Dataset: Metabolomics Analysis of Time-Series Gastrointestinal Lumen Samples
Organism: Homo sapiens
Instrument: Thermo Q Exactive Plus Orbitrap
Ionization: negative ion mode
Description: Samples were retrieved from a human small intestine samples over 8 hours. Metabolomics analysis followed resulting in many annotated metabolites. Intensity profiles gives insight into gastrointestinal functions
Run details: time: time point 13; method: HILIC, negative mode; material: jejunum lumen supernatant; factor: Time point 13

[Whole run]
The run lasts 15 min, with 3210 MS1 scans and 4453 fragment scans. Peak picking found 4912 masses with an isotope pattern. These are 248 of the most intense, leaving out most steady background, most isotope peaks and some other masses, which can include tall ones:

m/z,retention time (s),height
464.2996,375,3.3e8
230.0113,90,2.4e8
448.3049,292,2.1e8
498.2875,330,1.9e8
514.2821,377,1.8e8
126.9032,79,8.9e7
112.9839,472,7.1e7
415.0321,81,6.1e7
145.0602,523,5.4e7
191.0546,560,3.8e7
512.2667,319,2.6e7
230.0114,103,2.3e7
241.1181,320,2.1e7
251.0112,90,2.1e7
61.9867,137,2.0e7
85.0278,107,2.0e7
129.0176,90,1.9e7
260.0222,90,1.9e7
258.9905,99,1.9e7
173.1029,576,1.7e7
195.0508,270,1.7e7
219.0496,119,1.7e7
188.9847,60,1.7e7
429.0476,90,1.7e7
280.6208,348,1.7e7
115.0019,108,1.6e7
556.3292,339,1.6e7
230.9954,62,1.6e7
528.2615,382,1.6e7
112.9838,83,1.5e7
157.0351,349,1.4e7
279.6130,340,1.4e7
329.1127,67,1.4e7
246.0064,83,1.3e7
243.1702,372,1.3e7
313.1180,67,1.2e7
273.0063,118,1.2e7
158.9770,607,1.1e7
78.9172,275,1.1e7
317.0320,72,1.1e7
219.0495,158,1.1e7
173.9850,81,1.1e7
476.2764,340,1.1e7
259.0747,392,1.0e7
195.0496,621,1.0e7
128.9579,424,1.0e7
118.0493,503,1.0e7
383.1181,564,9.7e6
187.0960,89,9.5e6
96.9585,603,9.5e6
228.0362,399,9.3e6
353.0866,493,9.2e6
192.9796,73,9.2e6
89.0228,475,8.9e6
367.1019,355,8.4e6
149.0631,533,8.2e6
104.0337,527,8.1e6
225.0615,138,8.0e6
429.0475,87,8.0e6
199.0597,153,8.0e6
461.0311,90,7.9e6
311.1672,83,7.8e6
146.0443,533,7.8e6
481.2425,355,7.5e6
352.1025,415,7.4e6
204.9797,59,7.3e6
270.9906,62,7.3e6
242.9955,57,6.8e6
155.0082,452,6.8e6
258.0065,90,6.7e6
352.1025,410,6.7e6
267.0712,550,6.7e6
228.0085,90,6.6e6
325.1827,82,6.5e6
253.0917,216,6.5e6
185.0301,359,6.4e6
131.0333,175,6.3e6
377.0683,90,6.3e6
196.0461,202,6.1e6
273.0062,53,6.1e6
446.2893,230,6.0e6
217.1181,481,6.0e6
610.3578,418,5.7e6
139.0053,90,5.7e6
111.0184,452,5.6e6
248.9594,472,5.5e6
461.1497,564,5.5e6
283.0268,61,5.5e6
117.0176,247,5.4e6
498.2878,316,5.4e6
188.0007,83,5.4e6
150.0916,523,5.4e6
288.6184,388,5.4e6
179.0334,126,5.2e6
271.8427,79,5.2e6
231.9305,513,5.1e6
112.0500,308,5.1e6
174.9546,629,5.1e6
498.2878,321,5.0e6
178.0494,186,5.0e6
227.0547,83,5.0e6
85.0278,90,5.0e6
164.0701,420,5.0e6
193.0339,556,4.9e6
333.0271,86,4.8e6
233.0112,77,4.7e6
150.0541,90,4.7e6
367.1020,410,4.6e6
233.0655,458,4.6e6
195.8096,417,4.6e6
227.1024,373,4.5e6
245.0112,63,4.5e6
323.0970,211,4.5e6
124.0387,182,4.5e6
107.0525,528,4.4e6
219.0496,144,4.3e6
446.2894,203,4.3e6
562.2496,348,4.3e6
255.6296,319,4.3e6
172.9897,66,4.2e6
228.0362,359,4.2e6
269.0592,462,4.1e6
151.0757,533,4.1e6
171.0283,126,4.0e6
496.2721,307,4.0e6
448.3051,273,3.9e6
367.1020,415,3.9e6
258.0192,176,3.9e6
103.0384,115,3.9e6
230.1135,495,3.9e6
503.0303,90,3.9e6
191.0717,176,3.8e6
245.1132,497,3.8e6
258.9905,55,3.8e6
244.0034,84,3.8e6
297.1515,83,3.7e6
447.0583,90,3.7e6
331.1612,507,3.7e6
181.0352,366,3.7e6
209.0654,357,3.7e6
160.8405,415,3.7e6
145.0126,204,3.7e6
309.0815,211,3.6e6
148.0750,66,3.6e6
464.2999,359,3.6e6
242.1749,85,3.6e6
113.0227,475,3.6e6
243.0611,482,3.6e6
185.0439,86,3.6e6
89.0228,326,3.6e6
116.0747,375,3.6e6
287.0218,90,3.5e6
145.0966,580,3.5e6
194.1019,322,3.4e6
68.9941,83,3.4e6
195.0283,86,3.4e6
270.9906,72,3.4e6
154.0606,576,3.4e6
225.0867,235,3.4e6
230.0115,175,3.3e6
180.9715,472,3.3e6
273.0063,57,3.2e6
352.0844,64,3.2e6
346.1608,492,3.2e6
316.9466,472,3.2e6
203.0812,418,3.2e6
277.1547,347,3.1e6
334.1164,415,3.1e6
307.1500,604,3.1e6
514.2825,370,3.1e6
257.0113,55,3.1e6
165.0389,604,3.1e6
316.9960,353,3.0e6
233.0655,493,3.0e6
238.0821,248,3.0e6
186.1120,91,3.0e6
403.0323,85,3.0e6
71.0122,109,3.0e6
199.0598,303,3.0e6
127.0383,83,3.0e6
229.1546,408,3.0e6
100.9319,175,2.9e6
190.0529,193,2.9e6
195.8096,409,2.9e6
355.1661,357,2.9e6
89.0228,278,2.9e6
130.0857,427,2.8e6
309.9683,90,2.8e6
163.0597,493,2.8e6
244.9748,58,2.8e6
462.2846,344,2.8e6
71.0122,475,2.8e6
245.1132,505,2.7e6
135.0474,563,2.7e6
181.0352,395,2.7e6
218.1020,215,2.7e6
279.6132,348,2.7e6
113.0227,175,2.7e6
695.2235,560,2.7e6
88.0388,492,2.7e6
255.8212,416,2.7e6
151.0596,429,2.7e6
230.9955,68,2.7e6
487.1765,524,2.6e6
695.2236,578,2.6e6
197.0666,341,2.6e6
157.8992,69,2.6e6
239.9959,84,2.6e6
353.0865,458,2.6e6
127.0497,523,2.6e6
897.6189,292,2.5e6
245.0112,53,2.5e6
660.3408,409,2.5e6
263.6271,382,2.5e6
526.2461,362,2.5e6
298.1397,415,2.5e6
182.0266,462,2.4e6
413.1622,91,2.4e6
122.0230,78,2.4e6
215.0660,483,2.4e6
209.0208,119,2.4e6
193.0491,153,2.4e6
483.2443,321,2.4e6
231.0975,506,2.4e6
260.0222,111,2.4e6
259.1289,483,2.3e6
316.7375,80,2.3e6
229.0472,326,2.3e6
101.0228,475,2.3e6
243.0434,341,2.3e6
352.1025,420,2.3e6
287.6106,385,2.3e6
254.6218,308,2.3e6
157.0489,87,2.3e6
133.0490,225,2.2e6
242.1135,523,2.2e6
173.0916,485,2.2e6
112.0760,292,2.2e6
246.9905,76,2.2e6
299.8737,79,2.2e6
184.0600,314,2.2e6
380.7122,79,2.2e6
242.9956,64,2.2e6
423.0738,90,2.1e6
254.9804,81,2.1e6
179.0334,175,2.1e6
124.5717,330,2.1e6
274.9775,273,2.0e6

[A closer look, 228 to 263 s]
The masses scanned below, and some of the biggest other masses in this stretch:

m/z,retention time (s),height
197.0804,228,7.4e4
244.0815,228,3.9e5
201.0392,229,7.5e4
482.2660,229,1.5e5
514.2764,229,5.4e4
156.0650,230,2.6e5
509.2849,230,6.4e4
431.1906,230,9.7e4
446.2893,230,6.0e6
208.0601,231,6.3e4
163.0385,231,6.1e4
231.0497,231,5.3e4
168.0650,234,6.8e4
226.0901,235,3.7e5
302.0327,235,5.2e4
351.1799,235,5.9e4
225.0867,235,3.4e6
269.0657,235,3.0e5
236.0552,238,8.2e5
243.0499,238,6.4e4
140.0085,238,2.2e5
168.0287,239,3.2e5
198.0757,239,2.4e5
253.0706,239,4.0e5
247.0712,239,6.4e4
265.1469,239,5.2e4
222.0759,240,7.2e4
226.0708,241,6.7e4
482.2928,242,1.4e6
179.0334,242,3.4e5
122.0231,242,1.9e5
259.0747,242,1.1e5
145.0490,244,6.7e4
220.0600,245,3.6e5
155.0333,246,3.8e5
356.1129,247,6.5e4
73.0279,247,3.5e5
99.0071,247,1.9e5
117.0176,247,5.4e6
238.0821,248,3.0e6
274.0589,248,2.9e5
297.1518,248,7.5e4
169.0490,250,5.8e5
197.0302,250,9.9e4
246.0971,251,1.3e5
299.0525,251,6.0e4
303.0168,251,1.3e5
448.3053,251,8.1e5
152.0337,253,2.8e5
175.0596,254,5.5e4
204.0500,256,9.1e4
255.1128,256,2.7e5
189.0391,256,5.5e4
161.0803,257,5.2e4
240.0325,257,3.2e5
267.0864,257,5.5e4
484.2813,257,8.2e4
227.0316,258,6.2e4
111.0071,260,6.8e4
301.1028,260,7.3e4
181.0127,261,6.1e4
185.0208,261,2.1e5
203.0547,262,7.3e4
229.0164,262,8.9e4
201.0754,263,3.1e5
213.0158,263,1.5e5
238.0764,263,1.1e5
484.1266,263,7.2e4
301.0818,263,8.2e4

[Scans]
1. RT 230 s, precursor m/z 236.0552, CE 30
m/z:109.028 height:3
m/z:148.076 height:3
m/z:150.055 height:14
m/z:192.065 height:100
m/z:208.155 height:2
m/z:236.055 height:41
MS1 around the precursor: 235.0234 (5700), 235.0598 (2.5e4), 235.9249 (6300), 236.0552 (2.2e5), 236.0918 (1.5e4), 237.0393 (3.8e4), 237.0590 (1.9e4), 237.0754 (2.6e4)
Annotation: Likely formula C11H11NO5 ([M-H]-, ion C11H10NO5-).
Structure candidates for C11H11NO5 [M-H]-, most likely first: 5-(dimethylcarbamoyl)benzene-1,3-dicarboxylic acid, CN(C)C(=O)c1cc(C(=O)O)cc(C(=O)O)c1 0.17 | none of these 0.83
Peaks: 236.055 C11H10NO5- precursor | 192.065 C10H10NO3- loss of CO2 | 150.055 C8H8NO2- loss of C3H2O3

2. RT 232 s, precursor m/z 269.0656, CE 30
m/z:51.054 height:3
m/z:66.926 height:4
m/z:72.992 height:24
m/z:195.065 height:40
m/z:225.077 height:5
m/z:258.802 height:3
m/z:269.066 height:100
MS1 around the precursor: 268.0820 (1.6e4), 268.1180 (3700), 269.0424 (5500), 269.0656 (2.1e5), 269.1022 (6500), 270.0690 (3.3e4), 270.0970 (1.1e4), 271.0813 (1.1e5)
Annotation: The ion is C12H13O7-.
Peaks: 269.066 C12H13O7- precursor | 195.065 C10H11O4- loss of C2H2O3 | 72.992 C2HO3- loss of C10H12O4

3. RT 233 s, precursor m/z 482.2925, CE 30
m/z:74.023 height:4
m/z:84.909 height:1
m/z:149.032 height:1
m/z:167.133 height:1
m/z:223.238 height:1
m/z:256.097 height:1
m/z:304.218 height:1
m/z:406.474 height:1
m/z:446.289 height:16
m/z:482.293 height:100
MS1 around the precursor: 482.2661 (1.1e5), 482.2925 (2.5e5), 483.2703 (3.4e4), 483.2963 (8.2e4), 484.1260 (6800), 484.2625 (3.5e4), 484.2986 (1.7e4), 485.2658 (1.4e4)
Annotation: Small ions: 74.023 C2H4NO2-. Formula candidates: C26H44NO5S- 0.51. Top candidate: [M-H]- of C26H45NO5S.

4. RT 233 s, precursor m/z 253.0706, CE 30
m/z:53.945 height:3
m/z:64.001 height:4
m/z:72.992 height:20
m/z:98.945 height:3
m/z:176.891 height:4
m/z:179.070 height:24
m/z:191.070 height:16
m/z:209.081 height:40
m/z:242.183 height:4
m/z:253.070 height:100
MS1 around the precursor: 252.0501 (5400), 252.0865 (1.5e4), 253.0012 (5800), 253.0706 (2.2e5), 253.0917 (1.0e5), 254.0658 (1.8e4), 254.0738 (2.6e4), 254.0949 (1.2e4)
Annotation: The ion is C12H13O6-.
Peaks: 253.070 C12H13O6- precursor | 209.081 C11H13O4- loss of CO2 | 191.070 C11H11O3- loss of CH2O3 | 179.070 C10H11O3- loss of C2H2O3 | 72.992 C2HO3- loss of C10H12O3

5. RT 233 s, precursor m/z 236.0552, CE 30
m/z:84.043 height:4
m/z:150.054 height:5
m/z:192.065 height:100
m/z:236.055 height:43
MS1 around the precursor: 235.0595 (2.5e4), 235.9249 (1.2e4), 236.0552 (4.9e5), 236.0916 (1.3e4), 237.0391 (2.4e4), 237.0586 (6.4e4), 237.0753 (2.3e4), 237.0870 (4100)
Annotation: Likely formula C11H11NO5 ([M-H]-, ion C11H10NO5-).
Structure candidates for C11H11NO5 [M-H]-, most likely first: O=C(CN1C(=O)CCC1C(=O)O)c1ccco1 0.28 | 1-(furan-2-carbonyl)-5-oxopiperidine-2-carboxylic acid, O=C1CCC(C(=O)O)N(C(=O)c2ccco2)C1 0.06 | none of these 0.66
Peaks: 236.055 C11H10NO5- precursor | 192.065 C10H10NO3- loss of CO2 | 150.054 C8H8NO2- loss of C3H2O3

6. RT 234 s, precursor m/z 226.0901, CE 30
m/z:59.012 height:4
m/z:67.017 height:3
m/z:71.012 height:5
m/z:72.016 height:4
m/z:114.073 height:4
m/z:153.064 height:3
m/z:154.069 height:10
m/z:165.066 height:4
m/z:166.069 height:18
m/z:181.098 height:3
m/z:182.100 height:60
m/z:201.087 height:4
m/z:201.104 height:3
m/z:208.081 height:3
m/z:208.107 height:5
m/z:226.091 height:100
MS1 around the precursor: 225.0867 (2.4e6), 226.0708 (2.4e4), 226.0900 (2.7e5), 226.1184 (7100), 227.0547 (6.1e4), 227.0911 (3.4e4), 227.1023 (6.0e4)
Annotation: The ion is C10H13N2O4-. The selected precursor is its M+1 isotope peak.

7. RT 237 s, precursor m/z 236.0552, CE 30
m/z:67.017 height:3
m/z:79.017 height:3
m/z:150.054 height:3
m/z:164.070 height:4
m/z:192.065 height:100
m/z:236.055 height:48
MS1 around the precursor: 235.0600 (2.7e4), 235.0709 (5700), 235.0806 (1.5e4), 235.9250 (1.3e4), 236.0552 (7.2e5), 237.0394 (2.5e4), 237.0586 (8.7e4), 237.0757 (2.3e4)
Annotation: Likely formula C11H11NO5 ([M-H]-, ion C11H10NO5-).
Structure candidates for C11H11NO5 [M-H]-, most likely first: O=C(CN1C(=O)CCC1C(=O)O)c1ccco1 0.28 | 1-(furan-2-carbonyl)-5-oxopiperidine-2-carboxylic acid, O=C1CCC(C(=O)O)N(C(=O)c2ccco2)C1 0.06 | none of these 0.66
Peaks: 236.055 C11H10NO5- precursor | 192.065 C10H10NO3- loss of CO2 | 164.070 C9H10NO2- loss of C2O3

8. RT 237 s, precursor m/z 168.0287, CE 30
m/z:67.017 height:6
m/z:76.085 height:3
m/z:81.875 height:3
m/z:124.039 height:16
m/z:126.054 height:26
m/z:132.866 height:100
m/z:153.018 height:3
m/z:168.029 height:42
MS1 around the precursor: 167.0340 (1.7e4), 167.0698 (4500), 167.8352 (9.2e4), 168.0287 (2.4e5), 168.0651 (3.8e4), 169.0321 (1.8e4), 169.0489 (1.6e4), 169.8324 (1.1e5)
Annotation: The ion is C7H6NO4-. Some main peaks are unassigned, so the spectrum may be mixed.

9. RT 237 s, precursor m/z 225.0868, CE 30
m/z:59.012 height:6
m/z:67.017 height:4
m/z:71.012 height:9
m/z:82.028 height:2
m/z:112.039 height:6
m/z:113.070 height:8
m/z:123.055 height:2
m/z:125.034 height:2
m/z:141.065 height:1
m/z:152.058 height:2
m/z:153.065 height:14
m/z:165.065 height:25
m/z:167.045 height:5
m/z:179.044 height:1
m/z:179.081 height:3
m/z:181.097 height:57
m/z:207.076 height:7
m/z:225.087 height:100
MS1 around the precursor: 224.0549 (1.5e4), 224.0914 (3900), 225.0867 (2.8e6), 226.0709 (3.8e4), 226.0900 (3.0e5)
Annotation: The ion is C10H13N2O4-. Class: Carboxylic acids and derivatives.
Peaks: 225.087 C10H13N2O4- precursor | 207.076 C10H11N2O3- loss of H2O | 181.097 C9H13N2O2- loss of CO2 | 179.081 C9H11N2O2- loss of CH2O2 | 167.045 C7H7N2O3- loss of C3H6O | 165.065 C8H9N2O2- loss of C2H4O2 | 153.065 C7H9N2O2- loss of C3H4O2 | 113.070 C5H9N2O- loss of C5H4O3 | 112.039 C5H6NO2- loss of C5H7NO2 | 71.012 C3H3O2- loss of C7H10N2O2 | 67.017 C4H3O- loss of C6H10N2O3 | 59.012 C2H3O2- loss of C8H10N2O2

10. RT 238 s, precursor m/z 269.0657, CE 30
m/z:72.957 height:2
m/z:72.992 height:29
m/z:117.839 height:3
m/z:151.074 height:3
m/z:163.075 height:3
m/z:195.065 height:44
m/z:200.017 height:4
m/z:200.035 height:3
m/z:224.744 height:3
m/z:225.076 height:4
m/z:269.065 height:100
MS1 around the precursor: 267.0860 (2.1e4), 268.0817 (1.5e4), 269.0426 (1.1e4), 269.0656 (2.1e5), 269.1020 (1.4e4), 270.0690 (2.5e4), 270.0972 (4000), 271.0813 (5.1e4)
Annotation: The ion is C12H13O7-.
Peaks: 269.065 C12H13O7- precursor | 225.076 C11H13O5- loss of CO2 | 195.065 C10H11O4- loss of C2H2O3 | 163.075 C10H11O2- loss of C2H2O5 | 151.074 C9H11O2- loss of C3H2O5 | 72.992 C2HO3- loss of C10H12O4

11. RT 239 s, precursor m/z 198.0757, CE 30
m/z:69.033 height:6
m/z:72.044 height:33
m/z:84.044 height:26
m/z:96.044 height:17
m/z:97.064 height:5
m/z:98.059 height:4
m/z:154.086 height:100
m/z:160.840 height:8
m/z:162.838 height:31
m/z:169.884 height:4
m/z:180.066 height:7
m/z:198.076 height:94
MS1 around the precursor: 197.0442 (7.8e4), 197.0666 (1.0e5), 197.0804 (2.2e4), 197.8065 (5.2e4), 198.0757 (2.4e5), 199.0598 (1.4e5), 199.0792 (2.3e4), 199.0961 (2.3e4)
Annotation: Tentative composition C9H12NO4-.
Peaks: 198.076 C9H12NO4- precursor | 180.066 C9H10NO3- loss of H2O | 154.086 C8H12NO2- loss of CO2 | 98.059 C5H8NO- loss of C4H4O3 | 97.064 C6H9O- loss of C3H3NO3 | 96.044 C5H6NO- loss of C4H6O3 | 84.044 C4H6NO- loss of C5H6O3 | 72.044 C3H6NO- loss of C6H6O3 | 69.033 C4H5O- loss of C5H7NO3

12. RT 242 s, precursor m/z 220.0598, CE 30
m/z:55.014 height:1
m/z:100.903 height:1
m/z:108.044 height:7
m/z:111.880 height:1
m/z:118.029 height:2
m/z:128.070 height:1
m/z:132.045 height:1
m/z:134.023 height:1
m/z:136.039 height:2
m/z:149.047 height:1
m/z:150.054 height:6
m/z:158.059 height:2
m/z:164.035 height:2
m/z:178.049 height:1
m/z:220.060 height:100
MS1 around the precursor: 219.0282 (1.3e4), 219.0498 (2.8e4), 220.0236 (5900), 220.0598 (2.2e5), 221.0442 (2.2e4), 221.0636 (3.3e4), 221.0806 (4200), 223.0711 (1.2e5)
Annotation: Likely formula C11H11NO4 ([M-H]-, ion C11H10NO4-).
Peaks: 220.060 C11H10NO4- precursor | 178.049 C9H8NO3- loss of C2H2O | 164.035 C8H6NO3- loss of C3H4O | 158.059 C10H8NO- loss of CH2O3 | 150.054 C8H8NO2- loss of C3H2O2 | 136.039 C7H6NO2- loss of C4H4O2 | 134.023 C7H4NO2- loss of C4H6O2 | 132.045 C8H6NO- loss of C3H4O3 | 118.029 C7H4NO- loss of C4H6O3 | 108.044 C6H6NO- loss of C5H4O3

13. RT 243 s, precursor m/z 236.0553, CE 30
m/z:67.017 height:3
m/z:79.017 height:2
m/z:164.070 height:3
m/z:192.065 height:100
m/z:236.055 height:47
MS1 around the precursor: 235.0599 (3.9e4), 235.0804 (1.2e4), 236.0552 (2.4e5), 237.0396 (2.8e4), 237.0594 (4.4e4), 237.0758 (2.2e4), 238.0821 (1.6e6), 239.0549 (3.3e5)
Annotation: Likely formula C11H11NO5 ([M-H]-, ion C11H10NO5-).
Structure candidates for C11H11NO5 [M-H]-, most likely first: O=C(CN1C(=O)CCC1C(=O)O)c1ccco1 0.28 | 1-(furan-2-carbonyl)-5-oxopiperidine-2-carboxylic acid, O=C1CCC(C(=O)O)N(C(=O)c2ccco2)C1 0.06 | none of these 0.66
Peaks: 236.055 C11H10NO5- precursor | 192.065 C10H10NO3- loss of CO2

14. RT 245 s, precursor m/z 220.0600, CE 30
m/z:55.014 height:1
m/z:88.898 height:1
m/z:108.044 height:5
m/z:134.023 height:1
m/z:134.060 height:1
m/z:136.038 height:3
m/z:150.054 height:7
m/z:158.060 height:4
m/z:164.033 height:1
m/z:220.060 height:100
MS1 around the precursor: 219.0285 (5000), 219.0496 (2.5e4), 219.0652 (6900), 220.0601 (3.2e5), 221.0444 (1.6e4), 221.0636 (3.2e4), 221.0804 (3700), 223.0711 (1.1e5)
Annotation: Tentative composition C11H10NO4-.
Peaks: 220.060 C11H10NO4- precursor | 164.033 C8H6NO3- loss of C3H4O | 158.060 C10H8NO- loss of CH2O3 | 150.054 C8H8NO2- loss of C3H2O2 | 136.038 C7H6NO2- loss of C4H4O2 | 134.060 C8H8NO- loss of C3H2O3 | 134.023 C7H4NO2- loss of C4H6O2 | 108.044 C6H6NO- loss of C5H4O3

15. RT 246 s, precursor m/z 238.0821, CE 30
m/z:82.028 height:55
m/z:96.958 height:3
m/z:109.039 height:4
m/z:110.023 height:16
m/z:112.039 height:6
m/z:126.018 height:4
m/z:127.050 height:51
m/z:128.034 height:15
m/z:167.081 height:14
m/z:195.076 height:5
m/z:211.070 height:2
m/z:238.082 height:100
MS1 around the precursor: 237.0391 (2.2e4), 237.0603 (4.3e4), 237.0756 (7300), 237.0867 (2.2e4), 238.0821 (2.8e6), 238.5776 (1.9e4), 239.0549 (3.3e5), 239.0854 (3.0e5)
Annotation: The ion is C10H12N3O4-. Class: Carboxylic acids and derivatives.
Peaks: 238.082 C10H12N3O4- precursor | 195.076 C9H11N2O3- loss of HNCO | 167.081 C8H11N2O2- loss of C2HNO2 | 128.034 C5H6NO3- loss of C5H6N2O | 127.050 C5H7N2O2- loss of C5H5NO2 | 126.018 C5H4NO3- loss of C5H8N2O | 112.039 C5H6NO2- loss of C5H6N2O2 | 110.023 C5H4NO2- loss of C5H8N2O2 | 109.039 C5H5N2O- loss of C5H7NO3 | 82.028 C4H4NO- loss of C6H8N2O3

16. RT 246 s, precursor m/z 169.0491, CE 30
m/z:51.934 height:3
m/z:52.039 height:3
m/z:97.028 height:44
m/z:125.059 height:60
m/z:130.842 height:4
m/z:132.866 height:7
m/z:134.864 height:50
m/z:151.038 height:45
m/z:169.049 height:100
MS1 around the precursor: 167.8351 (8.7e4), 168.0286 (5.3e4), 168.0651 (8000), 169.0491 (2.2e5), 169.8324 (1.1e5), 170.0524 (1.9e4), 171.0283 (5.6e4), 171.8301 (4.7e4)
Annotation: The ion is C8H9O4-.
Peaks: 169.049 C8H9O4- precursor | 151.038 C8H7O3- loss of H2O | 125.059 C7H9O2- loss of CO2 | 97.028 C5H5O2- loss of C3H4O2

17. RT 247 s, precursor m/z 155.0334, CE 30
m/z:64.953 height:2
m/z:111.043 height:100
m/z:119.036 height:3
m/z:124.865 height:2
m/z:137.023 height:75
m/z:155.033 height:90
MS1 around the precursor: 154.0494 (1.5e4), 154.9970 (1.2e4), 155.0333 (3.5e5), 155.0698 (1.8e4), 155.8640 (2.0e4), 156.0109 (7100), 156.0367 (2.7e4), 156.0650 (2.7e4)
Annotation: Likely formula C7H8O4 ([M-H]-, ion C7H7O4-).
Structure candidates for C7H8O4 [M-H]-, most likely first: 4,5-dihydroxycyclohexa-1,5-diene-1-carboxylic acid, O=C(O)C1=CCC(O)C(O)=C1 0.12 | cyclopent-4-ene-1,3-dicarboxylic acid, O=C(O)C1C=CC(C(=O)O)C1 0.07 | O=C(O)C1=CC=CC(O)C1O 0.07 | none of these 0.74
Peaks: 155.033 C7H7O4- precursor | 137.023 C7H5O3- loss of H2O | 111.043 C6H7O2- loss of CO2

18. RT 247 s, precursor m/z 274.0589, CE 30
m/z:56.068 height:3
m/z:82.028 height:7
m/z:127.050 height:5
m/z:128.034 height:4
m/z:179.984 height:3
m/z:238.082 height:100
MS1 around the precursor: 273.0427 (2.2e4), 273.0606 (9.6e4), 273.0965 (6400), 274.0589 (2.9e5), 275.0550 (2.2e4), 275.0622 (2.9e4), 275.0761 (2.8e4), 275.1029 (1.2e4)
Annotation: [M+Cl]- of C10H13N3O4; a weak lead is N-(2,6-dioxopiperidin-3-yl)-5-oxopyrrolidine-2-carboxamide, O=C1CCC(NC(=O)C2CCC(=O)N2)C(=O)N1 or something close to it. Class: Carboxylic acids and derivatives.
Peaks: 238.082 C10H12N3O4- loss of HCl | 128.034 C5H6NO3- loss of C5H7ClN2O | 127.050 C5H7N2O2- loss of C5H6ClNO2 | 82.028 C4H4NO- loss of C6H9ClN2O3

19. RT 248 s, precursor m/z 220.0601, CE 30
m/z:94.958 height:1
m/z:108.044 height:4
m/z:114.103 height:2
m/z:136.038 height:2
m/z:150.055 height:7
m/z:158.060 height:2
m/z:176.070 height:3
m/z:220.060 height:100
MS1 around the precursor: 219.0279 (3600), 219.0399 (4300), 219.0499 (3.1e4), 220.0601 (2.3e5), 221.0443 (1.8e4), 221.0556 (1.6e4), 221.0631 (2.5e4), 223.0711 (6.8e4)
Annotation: Tentative composition C11H10NO4-.
Peaks: 220.060 C11H10NO4- precursor | 176.070 C10H10NO2- loss of CO2 | 158.060 C10H8NO- loss of CH2O3 | 150.055 C8H8NO2- loss of C3H2O2 | 136.038 C7H6NO2- loss of C4H4O2 | 108.044 C6H6NO- loss of C5H4O3

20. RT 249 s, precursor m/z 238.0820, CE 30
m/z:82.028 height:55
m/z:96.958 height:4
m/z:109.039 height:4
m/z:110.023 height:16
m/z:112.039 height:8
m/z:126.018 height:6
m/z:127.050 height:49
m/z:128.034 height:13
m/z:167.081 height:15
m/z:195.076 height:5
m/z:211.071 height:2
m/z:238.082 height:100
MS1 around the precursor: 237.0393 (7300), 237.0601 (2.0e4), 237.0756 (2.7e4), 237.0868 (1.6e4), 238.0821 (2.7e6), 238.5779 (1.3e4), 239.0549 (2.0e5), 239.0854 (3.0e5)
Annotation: Elutes with scan 18, and the two masses fit one molecule, C10H13N3O4, as [M+Cl]- there and [M-H]- here. The ion is then C10H12N3O4-.
Peaks: 238.082 C10H12N3O4- precursor | 195.076 C9H11N2O3- loss of HNCO | 167.081 C8H11N2O2- loss of C2HNO2 | 128.034 C5H6NO3- loss of C5H6N2O | 127.050 C5H7N2O2- loss of C5H5NO2 | 126.018 C5H4NO3- loss of C5H8N2O | 112.039 C5H6NO2- loss of C5H6N2O2 | 110.023 C5H4NO2- loss of C5H8N2O2 | 109.039 C5H5N2O- loss of C5H7NO3 | 82.028 C4H4NO- loss of C6H8N2O3

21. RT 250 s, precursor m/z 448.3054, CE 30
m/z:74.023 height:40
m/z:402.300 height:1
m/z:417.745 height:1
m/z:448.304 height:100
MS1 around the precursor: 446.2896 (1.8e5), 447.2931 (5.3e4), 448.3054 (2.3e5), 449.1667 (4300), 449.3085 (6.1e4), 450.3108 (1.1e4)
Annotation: The ion is C26H42NO5-. Class: Steroids and steroid derivatives.
Peaks: 448.304 C26H42NO5- precursor | 74.023 C2H4NO2-

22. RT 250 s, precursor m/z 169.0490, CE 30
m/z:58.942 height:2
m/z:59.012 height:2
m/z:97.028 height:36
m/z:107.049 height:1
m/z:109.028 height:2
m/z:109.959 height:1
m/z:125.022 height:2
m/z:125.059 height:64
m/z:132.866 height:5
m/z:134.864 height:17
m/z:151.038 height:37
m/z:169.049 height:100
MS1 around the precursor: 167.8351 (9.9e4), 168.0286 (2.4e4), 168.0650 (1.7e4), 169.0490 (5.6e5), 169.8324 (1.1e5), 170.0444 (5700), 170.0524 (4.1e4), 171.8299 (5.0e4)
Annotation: The ion is C8H9O4-.
Peaks: 169.049 C8H9O4- precursor | 151.038 C8H7O3- loss of H2O | 125.059 C7H9O2- loss of CO2 | 97.028 C5H5O2- loss of C3H4O2

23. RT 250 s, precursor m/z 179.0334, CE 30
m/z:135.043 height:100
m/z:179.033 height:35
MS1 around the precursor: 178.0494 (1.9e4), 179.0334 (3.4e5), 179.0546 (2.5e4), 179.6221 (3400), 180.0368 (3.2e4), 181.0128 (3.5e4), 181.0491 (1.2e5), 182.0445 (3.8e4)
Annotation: Likely formula C9H8O4 ([M-H]-, ion C9H7O4-).
Structure candidates for C9H8O4 [M-H]-, most likely first: Caffeic acid, O=C(O)C=Cc1ccc(O)c(O)c1 0.34 | Umbellic acid, O=C(O)C=Cc1ccc(O)cc1O 0.07 | 2,3-Dihydroxycinnamic acid, O=C(O)C=Cc1cccc(O)c1O 0.04 | none of these 0.55
Peaks: 179.033 C9H7O4- precursor | 135.043 C8H7O2- loss of CO2

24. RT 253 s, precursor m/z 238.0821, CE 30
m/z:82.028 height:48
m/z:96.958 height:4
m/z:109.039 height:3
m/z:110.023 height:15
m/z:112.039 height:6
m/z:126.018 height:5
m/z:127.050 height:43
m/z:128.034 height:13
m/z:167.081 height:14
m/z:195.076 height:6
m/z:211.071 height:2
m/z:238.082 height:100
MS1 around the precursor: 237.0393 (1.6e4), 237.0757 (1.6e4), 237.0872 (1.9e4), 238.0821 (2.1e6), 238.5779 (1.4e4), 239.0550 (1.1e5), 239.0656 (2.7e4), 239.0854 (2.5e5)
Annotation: Comes out with scan 18, and the two masses fit one molecule, C10H13N3O4, as [M+Cl]- there and [M-H]- here. So this ion is probably C10H12N3O4-.
Peaks: 238.082 C10H12N3O4- precursor | 211.071 C9H11N2O4- loss of HCN | 195.076 C9H11N2O3- loss of HNCO | 167.081 C8H11N2O2- loss of C2HNO2 | 128.034 C5H6NO3- loss of C5H6N2O | 127.050 C5H7N2O2- loss of C5H5NO2 | 126.018 C5H4NO3- loss of C5H8N2O | 112.039 C5H6NO2- loss of C5H6N2O2 | 110.023 C5H4NO2- loss of C5H8N2O2 | 109.039 C5H5N2O- loss of C5H7NO3 | 82.028 C4H4NO- loss of C6H8N2O3

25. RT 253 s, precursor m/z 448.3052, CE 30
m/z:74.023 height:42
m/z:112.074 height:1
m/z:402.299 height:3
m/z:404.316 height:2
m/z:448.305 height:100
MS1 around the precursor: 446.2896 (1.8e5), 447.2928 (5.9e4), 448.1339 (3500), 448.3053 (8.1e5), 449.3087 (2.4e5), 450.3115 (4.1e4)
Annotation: The ion is C26H42NO5-. Class: Steroids and steroid derivatives.
Peaks: 448.305 C26H42NO5- precursor | 404.316 C25H42NO3- loss of CO2 | 402.299 C25H40NO3- loss of CH2O2 | 74.023 C2H4NO2-

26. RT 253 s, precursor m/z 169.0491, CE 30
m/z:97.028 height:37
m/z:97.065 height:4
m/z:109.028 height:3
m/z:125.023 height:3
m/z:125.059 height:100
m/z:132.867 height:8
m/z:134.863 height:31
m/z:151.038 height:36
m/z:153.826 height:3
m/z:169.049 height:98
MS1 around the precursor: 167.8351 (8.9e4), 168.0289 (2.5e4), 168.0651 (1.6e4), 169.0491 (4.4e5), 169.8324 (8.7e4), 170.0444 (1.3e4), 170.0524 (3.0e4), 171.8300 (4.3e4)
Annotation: The ion is C8H9O4-.
Peaks: 169.049 C8H9O4- precursor | 151.038 C8H7O3- loss of H2O | 125.059 C7H9O2- loss of CO2 | 97.028 C5H5O2- loss of C3H4O2

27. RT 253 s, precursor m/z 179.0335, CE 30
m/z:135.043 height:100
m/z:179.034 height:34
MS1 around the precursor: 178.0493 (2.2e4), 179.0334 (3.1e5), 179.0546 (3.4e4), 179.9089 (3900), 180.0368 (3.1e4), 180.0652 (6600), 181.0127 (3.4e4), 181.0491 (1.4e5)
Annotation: Likely formula C9H8O4 ([M-H]-, ion C9H7O4-). A better scan would help confirm this.
Structure candidates for C9H8O4 [M-H]-, most likely first: Caffeic acid, O=C(O)C=Cc1ccc(O)c(O)c1 0.31 | Umbellic acid, O=C(O)C=Cc1ccc(O)cc1O 0.07 | 2,3-Dihydroxycinnamic acid, O=C(O)C=Cc1cccc(O)c1O 0.04 | none of these 0.58
Peaks: 179.034 C9H7O4- precursor | 135.043 C8H7O2- loss of CO2

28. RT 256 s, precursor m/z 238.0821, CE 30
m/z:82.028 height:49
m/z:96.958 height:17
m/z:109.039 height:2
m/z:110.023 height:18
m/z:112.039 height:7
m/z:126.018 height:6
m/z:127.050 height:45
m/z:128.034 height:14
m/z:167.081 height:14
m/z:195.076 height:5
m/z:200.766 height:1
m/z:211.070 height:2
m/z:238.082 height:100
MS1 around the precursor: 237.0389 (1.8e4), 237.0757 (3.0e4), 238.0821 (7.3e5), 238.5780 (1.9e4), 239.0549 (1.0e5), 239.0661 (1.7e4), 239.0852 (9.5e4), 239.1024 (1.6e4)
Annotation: Appears at about the same time as scan 18, and the two masses fit one molecule, C10H13N3O4, as [M+Cl]- there and [M-H]- here. The ion is then C10H12N3O4-.
Peaks: 238.082 C10H12N3O4- precursor | 195.076 C9H11N2O3- loss of HNCO | 167.081 C8H11N2O2- loss of C2HNO2 | 128.034 C5H6NO3- loss of C5H6N2O | 127.050 C5H7N2O2- loss of C5H5NO2 | 126.018 C5H4NO3- loss of C5H8N2O | 112.039 C5H6NO2- loss of C5H6N2O2 | 110.023 C5H4NO2- loss of C5H8N2O2 | 82.028 C4H4NO- loss of C6H8N2O3

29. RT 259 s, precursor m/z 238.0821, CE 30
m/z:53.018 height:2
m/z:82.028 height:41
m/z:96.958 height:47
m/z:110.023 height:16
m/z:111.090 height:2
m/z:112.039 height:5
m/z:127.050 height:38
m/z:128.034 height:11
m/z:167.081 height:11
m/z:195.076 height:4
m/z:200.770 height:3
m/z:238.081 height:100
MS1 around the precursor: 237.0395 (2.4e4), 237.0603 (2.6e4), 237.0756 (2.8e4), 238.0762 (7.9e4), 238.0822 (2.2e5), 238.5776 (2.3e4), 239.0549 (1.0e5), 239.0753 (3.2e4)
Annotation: Elutes with scan 18, and the two masses fit one molecule, C10H13N3O4, as [M+Cl]- there and [M-H]- here. The ion is then C10H12N3O4-.
Peaks: 238.081 C10H12N3O4- precursor | 195.076 C9H11N2O3- loss of HNCO | 167.081 C8H11N2O2- loss of C2HNO2 | 128.034 C5H6NO3- loss of C5H6N2O | 127.050 C5H7N2O2- loss of C5H5NO2 | 112.039 C5H6NO2- loss of C5H6N2O2 | 110.023 C5H4NO2- loss of C5H8N2O2 | 82.028 C4H4NO- loss of C6H8N2O3

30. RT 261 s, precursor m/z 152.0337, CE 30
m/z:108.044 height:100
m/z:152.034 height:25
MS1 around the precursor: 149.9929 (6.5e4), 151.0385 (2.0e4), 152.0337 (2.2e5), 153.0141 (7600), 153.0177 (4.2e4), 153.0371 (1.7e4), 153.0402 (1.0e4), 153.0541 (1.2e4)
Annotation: Tentative composition C7H6NO3-.
Structure candidates for C7H7NO3 [M-H]-, most likely first: 3-amino-5-hydroxybenzoic acid, Nc1cc(O)cc(C(=O)O)c1 0.27 | none of these 0.73
Peaks: 152.034 C7H6NO3- precursor | 108.044 C6H6NO- loss of CO2

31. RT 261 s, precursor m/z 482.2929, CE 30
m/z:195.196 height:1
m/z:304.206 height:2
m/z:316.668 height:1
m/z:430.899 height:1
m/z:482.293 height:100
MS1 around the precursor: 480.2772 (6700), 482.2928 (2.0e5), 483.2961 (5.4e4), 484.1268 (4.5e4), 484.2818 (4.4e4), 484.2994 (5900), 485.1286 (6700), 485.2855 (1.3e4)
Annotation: [M-H]- of C26H45NO5S; a weak lead is Taurolithocholic acid, CC(CCC(=O)NCCS(=O)(=O)O)C1CCC2C3CCC4CC(O)CCC4(C)C3CCC12C or something close to it.
Structure candidates for C26H45NO5S [M-H]-, most likely first: Taurolithocholic acid, CC(CCC(=O)NCCS(=O)(=O)O)C1CCC2C3CCC4CC(O)CCC4(C)C3CCC12C 0.48 | none of these 0.52
Peaks: 482.293 C26H44NO5S- precursor | 304.206 C19H30NS- loss of C7H14O5

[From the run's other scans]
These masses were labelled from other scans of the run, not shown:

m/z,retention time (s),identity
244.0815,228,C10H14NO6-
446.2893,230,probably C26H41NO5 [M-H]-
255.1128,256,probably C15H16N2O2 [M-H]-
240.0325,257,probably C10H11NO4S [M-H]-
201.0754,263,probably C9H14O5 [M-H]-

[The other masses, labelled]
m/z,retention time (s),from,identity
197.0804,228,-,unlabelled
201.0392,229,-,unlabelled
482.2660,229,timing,probably [M+Cl]- of the molecule that gives 446.2893 (C26H41NO5)
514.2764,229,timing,probably [M-H+HCOONa]- of the molecule that gives 446.2893 (C26H41NO5)
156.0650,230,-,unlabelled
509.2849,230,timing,probably [M+NO3]- of the molecule that gives 446.2893 (C26H41NO5)
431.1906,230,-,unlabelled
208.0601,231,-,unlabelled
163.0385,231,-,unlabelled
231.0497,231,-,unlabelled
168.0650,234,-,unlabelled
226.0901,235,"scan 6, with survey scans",probably an isotope peak of 225.0867
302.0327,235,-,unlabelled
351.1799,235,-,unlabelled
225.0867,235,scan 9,C10H13N2O4-
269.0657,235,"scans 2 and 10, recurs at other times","C12H13O7- (perhaps background, or a peak's tail)"
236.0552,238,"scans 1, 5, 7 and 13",probably C11H11NO5 [M-H]-
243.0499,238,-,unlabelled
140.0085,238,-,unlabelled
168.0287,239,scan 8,probably C7H6NO4- (the spectrum may be mixed)
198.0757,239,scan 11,tentatively C9H12NO4-
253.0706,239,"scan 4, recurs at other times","C12H13O6- (perhaps background, or a peak's tail)"
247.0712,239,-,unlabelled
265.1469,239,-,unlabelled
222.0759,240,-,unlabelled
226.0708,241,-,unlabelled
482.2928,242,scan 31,"tentatively Taurolithocholic acid or an isomer, C26H45NO5S [M-H]-"
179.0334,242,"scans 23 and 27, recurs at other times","probably C9H8O4 [M-H]- (perhaps background, or a peak's tail)"
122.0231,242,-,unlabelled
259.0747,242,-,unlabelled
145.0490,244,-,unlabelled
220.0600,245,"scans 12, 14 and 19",probably C11H11NO4 [M-H]-
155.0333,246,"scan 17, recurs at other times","probably C7H8O4 [M-H]- (perhaps background, or a peak's tail)"
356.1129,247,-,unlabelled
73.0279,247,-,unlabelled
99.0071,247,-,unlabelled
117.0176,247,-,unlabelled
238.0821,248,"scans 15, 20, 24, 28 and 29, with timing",probably [M-H]- of the molecule that gives 274.0589 (C10H13N3O4)
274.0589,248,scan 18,"tentatively N-(2,6-dioxopiperidin-3-yl)-5-oxopyrrolidine-2-carboxamide or an isomer, C10H13N3O4 [M+Cl]-"
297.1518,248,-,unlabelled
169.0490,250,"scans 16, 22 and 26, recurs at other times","C8H9O4- (perhaps background, or a peak's tail)"
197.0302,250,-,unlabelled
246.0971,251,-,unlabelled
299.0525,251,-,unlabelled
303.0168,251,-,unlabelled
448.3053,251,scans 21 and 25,C26H42NO5-
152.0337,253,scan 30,tentatively C7H6NO3-
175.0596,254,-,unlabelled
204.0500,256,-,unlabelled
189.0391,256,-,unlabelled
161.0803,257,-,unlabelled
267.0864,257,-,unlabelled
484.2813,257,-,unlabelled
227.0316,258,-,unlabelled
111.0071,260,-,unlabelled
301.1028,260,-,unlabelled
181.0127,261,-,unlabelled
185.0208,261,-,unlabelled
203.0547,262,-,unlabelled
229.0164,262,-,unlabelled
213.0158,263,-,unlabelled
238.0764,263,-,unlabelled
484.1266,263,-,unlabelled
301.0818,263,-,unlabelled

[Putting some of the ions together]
- At 230 s, 4 masses probably come from one molecule, C26H41NO5: 446.2893 [M-H]-, 482.2660 [M+Cl]-, 509.2849 [M+NO3]- and 514.2764 [M-H+HCOONa]-.
- At 248 s, 2 masses probably come from one molecule, tentatively N-(2,6-dioxopiperidin-3-yl)-5-oxopyrrolidine-2-carboxamide or an isomer (C10H13N3O4): 274.0589 [M+Cl]- and 238.0821 [M-H]-.